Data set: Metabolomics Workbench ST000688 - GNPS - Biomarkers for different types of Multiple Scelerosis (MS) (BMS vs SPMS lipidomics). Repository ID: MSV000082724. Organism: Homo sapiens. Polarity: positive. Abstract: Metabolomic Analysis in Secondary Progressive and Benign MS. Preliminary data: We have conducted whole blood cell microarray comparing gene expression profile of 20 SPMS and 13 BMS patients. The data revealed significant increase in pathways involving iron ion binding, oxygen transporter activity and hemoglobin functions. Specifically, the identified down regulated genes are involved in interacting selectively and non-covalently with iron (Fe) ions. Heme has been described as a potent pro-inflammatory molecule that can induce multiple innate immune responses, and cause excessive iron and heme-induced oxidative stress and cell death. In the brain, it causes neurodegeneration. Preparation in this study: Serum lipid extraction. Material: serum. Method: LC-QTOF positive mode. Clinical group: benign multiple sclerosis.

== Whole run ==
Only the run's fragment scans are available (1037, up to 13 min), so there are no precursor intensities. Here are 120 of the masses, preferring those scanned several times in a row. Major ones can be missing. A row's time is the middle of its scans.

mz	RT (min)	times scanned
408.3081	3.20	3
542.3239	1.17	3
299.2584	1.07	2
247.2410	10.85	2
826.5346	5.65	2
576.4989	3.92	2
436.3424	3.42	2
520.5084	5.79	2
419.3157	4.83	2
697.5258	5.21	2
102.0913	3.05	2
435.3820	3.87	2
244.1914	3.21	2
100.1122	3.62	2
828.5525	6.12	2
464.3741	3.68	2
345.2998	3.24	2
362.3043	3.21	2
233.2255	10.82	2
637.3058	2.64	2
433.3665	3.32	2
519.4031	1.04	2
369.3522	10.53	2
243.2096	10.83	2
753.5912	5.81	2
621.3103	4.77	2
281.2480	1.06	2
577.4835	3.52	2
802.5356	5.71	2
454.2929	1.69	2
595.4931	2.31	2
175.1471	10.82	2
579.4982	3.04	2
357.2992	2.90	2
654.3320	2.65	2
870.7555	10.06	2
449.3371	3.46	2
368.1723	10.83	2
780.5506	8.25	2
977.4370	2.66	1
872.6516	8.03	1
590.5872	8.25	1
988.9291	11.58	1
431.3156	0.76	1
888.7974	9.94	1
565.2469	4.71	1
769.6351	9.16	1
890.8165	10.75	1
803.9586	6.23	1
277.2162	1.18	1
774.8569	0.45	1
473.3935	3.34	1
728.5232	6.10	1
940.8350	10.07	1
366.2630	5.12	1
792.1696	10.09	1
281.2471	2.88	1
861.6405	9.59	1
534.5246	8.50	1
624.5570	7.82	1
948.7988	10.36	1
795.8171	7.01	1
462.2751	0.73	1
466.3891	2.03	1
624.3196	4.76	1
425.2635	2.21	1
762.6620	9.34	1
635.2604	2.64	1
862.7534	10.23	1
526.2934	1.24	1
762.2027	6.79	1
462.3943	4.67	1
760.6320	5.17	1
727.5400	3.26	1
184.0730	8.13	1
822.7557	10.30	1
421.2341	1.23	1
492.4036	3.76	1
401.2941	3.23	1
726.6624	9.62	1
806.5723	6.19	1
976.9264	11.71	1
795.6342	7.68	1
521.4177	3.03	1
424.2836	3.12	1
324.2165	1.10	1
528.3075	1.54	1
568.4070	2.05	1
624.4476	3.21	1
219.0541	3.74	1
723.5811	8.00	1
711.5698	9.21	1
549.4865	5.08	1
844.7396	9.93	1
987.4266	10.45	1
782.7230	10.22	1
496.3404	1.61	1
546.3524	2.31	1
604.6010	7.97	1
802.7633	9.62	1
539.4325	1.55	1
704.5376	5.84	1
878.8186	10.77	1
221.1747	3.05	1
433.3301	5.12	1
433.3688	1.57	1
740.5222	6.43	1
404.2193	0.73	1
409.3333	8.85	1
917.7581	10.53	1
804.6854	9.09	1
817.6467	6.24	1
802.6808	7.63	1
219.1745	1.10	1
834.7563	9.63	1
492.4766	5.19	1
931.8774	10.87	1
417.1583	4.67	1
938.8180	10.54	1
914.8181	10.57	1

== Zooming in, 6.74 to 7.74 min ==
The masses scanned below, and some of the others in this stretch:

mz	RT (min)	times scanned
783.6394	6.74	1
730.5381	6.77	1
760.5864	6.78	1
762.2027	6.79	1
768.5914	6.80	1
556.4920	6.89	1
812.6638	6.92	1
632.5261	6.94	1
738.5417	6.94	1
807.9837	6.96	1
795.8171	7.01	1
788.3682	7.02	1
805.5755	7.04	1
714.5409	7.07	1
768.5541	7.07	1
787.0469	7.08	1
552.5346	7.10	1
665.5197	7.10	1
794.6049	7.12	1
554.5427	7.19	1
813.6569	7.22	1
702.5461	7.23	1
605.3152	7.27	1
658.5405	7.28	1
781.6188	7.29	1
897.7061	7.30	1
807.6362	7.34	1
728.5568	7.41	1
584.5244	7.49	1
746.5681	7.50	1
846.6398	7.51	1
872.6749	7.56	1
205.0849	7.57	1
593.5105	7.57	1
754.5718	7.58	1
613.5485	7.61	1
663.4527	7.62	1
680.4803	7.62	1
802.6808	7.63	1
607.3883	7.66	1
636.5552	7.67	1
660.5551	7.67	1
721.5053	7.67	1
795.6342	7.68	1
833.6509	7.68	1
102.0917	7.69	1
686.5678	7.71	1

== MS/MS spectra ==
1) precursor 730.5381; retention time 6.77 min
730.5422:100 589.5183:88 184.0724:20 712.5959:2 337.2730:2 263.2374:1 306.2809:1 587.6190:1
Ion formula C40H77NO8P+; adduct and structure open. Confidence 0.98. Likely class: Glycerophospholipids.
Peaks:
  730.5422 precursor
  589.5183 C38H69O4+
  184.0724 C5H15NO4P+

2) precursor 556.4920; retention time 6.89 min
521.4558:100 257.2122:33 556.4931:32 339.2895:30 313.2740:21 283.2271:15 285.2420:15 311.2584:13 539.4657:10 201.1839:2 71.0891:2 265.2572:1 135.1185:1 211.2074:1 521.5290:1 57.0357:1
DG 30:1, C33H62O5, [M+NH4]+; diacylglycerol by its class-specific fragments.
Peaks:
  556.4931 precursor
  539.4657 C33H63O5+
  521.4558 C33H61O4+
  339.2895 C21H39O3+
  313.2740 C19H37O3+
  311.2584 C19H35O3+
  285.2420 C17H33O3+
  283.2271 C17H31O3+
  257.2122 C15H29O3+

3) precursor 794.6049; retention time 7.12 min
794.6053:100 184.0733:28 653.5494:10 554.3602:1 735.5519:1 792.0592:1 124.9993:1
Lipid: PC O-38:5 (C46H84NO7P, [M+H]+).
Peaks:
  794.6053 precursor
  184.0733 C5H15NO4P+

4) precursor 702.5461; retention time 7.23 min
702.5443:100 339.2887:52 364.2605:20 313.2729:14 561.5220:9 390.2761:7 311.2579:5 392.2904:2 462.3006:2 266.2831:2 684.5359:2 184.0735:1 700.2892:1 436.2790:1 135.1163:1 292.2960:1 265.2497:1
Likely formula C39H76NO7P ([M+H]+, ion C39H77NO7P+). Confidence 1.00.
Peaks:
  702.5443 precursor
  561.5220 C37H69O3+
  392.2904 C20H43NO4P+
  390.2761 C20H41NO4P+
  339.2887 C21H39O3+
  313.2729 C19H37O3+
  311.2579 C19H35O3+

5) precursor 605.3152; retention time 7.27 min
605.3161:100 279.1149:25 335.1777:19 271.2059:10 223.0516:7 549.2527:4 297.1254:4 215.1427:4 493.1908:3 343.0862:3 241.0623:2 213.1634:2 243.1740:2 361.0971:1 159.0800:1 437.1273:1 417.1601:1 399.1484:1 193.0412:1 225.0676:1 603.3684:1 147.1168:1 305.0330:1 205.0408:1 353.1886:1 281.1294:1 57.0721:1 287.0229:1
Tentative: Bis (2,4-di-tert-butylphenyl) pentaerythritol diphosphite (C33H50O6P2, [M+H]+), CC(C)(C)c1ccc(OP2OCC3(CO2)COP(Oc2ccc(C(C)(C)C)cc2C(C)(C)C)OC3)c(C(C)(C)C)c1, or a close isomer.
Peaks:
  605.3161 precursor
  335.1777 C19H28O3P+
  271.2059 C19H27O+
  243.1740 C17H23O+
  223.0516 C11H12O3P+
  215.1427 C15H19O+
  213.1634 C16H21+
  159.0800 C11H11O+

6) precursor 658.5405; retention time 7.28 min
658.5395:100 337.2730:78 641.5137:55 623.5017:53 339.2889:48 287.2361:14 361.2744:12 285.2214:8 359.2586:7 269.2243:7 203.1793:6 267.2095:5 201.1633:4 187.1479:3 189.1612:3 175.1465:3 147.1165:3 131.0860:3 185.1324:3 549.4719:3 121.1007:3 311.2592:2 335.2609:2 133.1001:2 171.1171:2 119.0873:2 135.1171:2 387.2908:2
Fragments are those of a diacylglycerol. Mass fits DG 38:6, C41H68O5, as [M+NH4]+.
Peaks:
  658.5395 precursor
  641.5137 C41H69O5+
  623.5017 C41H67O4+
  361.2744 C23H37O3+
  359.2586 C23H35O3+
  339.2889 C21H39O3+
  337.2730 C21H37O3+
  287.2361 C20H31O+
  285.2214 C20H29O+
  269.2243 C20H29+
  267.2095 C20H27+
  203.1793 C15H23+
  201.1633 C15H21+
  187.1479 C14H19+

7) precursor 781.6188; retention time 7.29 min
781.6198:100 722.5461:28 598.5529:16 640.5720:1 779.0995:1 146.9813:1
Likely formula C43H87N2O6P ([M+Na]+, ion C43H87N2NaO6P+). Confidence 0.90.
Peaks:
  781.6198 precursor
  722.5461 C40H78NNaO6P+
  640.5720 C37H80NNaO3P+

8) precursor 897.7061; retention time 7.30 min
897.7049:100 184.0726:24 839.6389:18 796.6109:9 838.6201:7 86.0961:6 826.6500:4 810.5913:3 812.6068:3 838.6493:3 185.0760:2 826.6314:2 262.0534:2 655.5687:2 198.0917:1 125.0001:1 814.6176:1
Best ion formula, uncertain: C51H98N2O8P+.
Peaks:
  897.7049 precursor
  839.6389 C48H90NO8P+•
  826.6500 C51H89NO5P+
  826.6314 C47H89NO8P+
  812.6068 C45H85N2O8P+•
  655.5687 C43H75O4+
  198.0917 C13H12NO+
  184.0726 C5H15NO4P+
  86.0961 C5H12N+

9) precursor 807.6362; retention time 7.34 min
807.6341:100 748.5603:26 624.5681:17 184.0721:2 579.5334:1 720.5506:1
[M+Na]+ of SM 40:2;O2, C45H89N2O6P. Confidence 0.99.
Peaks:
  807.6341 precursor
  748.5603 C42H80NNaO6P+

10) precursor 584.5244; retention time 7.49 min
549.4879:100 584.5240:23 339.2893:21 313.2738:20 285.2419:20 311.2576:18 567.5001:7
Lipid: DG 32:1 (C35H66O5, [M+NH4]+).
Peaks:
  584.5240 precursor
  567.5001 C35H67O5+
  549.4879 C35H65O4+
  339.2893 C21H39O3+
  313.2738 C19H37O3+
  311.2576 C19H35O3+
  285.2419 C17H33O3+

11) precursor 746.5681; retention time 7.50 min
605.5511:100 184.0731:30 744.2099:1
Ion formula C41H81NO8P+; adduct and structure open. Confidence 0.99. Likely class: Glycerophospholipids.
Peaks:
  605.5511 C39H73O4+
  184.0731 C5H15NO4P+

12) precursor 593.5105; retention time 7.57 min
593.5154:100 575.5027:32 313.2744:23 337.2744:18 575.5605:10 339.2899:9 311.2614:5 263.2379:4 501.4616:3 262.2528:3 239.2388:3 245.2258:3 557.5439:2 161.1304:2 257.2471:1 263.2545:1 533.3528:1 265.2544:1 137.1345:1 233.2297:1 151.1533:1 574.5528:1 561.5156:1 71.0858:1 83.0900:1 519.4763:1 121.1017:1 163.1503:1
Likely formula C37H68O5 ([M+H]+, ion C37H69O5+). Confidence 0.95.
Peaks:
  593.5154 precursor
  575.5027 C37H67O4+
  339.2899 C21H39O3+
  337.2744 C21H37O3+
  313.2744 C19H37O3+
  263.2379 C18H31O+
  257.2471 C16H33O2+
  245.2258 C18H29+

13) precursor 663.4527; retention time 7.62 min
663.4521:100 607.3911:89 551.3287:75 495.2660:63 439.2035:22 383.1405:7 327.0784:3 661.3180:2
Putatively Tris(2,4-di-tert-butylphenyl)phosphate (C42H63O4P, [M+H]+): CC(C)(C)c1ccc(OP(=O)(Oc2ccc(C(C)(C)C)cc2C(C)(C)C)Oc2ccc(C(C)(C)C)cc2C(C)(C)C)c(C(C)(C)C)c1.
Peaks:
  663.4521 precursor
  607.3911 C38H56O4P+
  551.3287 C34H48O4P+
  495.2660 C30H40O4P+
  439.2035 C26H32O4P+
  383.1405 C22H24O4P+

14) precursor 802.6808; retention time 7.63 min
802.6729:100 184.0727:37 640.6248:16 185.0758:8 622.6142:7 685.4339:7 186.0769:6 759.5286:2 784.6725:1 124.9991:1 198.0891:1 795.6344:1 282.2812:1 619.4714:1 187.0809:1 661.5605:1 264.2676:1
Tentatively the lipid SM 40:2;O2 (C45H89N2O6P, [M+NH4]+). Another ion of the same compound would help confirm this. Confidence 0.59.

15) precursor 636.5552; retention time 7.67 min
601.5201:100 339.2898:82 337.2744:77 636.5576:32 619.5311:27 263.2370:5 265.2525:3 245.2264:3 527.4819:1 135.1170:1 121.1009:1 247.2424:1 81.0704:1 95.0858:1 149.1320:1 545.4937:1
[M+NH4]+ of DG 18:1_18:2, C39H70O5 (rule-based lipid annotation).
Peaks:
  636.5576 precursor
  619.5311 C39H71O5+
  601.5201 C39H69O4+
  339.2898 C21H39O3+
  337.2744 C21H37O3+
  263.2370 C18H31O+

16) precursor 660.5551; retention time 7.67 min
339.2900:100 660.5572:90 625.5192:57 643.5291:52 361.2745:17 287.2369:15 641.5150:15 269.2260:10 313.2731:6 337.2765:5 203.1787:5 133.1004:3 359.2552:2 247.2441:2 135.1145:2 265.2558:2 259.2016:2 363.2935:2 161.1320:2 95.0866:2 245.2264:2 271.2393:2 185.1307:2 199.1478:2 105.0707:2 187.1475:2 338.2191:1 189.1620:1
Fragments are those of a diacylglycerol. Mass fits DG 18:1_20:4, C41H70O5, as [M+NH4]+.
Peaks:
  660.5572 precursor
  643.5291 C41H71O5+
  625.5192 C41H69O4+
  361.2745 C23H37O3+
  339.2900 C21H39O3+
  313.2731 C19H37O3+
  287.2369 C20H31O+
  269.2260 C20H29+
  203.1787 C15H23+

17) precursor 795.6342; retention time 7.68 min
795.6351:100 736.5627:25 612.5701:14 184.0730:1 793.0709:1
Likely formula C44H89N2O6P ([M+Na]+, ion C44H89N2NaO6P+). Confidence 0.95. Likely class: Sphingolipids.
Peaks:
  795.6351 precursor
  736.5627 C41H80NNaO6P+

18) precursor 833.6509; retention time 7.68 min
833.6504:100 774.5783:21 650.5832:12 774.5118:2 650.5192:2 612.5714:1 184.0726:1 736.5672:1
[M+Na]+ of SM 42:3;O2, C47H91N2O6P. Confidence 0.95.
Peaks:
  833.6504 precursor
  774.5783 C44H82NNaO6P+

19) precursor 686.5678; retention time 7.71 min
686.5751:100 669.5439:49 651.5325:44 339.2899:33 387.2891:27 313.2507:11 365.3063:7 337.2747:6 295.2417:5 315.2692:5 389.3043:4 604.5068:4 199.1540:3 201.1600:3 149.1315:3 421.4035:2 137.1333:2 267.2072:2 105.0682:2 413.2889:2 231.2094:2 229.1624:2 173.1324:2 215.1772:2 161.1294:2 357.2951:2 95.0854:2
Likely formula C43H72O5 ([M+NH4]+, ion C43H76NO5+). Confidence 0.99.
Peaks:
  686.5751 precursor
  669.5439 C43H73O5+
  651.5325 C43H71O4+
  604.5068 C41H66NO2+
  421.4035 C28H53O2+
  389.3043 C25H41O3+
  387.2891 C25H39O3+
  365.3063 C23H41O3+
  339.2899 C21H39O3+
  337.2747 C21H37O3+
  315.2692 C22H35O+
  313.2507 C22H33O+
  295.2417 C22H31+
  149.1315 C11H17+

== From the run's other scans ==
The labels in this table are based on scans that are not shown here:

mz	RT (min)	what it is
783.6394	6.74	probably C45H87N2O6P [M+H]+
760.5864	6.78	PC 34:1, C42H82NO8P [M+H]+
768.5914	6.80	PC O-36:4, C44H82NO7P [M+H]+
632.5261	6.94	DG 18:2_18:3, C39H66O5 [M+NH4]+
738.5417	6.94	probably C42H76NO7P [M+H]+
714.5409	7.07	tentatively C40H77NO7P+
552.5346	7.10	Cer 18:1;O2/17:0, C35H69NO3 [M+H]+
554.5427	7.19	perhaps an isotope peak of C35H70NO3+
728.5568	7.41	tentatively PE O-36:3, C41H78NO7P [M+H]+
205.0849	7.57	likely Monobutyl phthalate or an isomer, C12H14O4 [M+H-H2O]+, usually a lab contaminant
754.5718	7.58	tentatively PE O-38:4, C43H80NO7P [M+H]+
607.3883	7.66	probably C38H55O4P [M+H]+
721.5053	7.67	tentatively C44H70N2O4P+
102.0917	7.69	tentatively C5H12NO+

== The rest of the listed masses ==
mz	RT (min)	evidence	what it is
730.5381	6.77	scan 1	C40H77NO8P+
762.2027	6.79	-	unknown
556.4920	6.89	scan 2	DG 30:1, C33H62O5 [M+NH4]+
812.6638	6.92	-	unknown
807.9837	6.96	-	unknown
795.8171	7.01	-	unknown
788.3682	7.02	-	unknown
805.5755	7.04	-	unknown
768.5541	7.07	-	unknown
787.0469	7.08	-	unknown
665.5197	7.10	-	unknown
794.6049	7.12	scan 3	PC O-38:5, C46H84NO7P [M+H]+
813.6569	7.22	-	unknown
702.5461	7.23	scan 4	probably C39H76NO7P [M+H]+
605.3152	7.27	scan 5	tentatively Bis (2,4-di-tert-butylphenyl) pentaerythritol diphosphite or an isomer, C33H50O6P2 [M+H]+, usually a lab contaminant
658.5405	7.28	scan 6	DG 38:6, C41H68O5 [M+NH4]+
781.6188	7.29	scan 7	probably C43H87N2O6P [M+Na]+
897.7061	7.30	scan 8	tentatively C51H98N2O8P+
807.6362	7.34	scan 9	SM 40:2;O2, C45H89N2O6P [M+Na]+
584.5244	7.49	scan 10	DG 32:1, C35H66O5 [M+NH4]+
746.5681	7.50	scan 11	C41H81NO8P+
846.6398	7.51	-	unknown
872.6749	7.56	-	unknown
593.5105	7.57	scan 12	probably C37H68O5 [M+H]+
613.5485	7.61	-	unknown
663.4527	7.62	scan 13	putatively Tris(2,4-di-tert-butylphenyl)phosphate, C42H63O4P [M+H]+, usually a lab contaminant
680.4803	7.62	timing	probably [M+NH4]+ of the molecule that gives 663.4527 (putatively Tris(2,4-di-tert-butylphenyl)phosphate), usually a lab contaminant
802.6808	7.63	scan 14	tentatively SM 40:2;O2, C45H89N2O6P [M+NH4]+
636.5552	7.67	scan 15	DG 18:1_18:2, C39H70O5 [M+NH4]+
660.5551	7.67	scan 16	DG 18:1_20:4, C41H70O5 [M+NH4]+
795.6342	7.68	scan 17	probably C44H89N2O6P [M+Na]+
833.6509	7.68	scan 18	SM 42:3;O2, C47H91N2O6P [M+Na]+
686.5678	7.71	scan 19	probably C43H72O5 [M+NH4]+

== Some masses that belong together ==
- At 7.62 min, 2 masses probably come from one molecule, putatively Tris(2,4-di-tert-butylphenyl)phosphate (C42H63O4P), usually a lab contaminant: 663.4527 [M+H]+ and 680.4803 [M+NH4]+.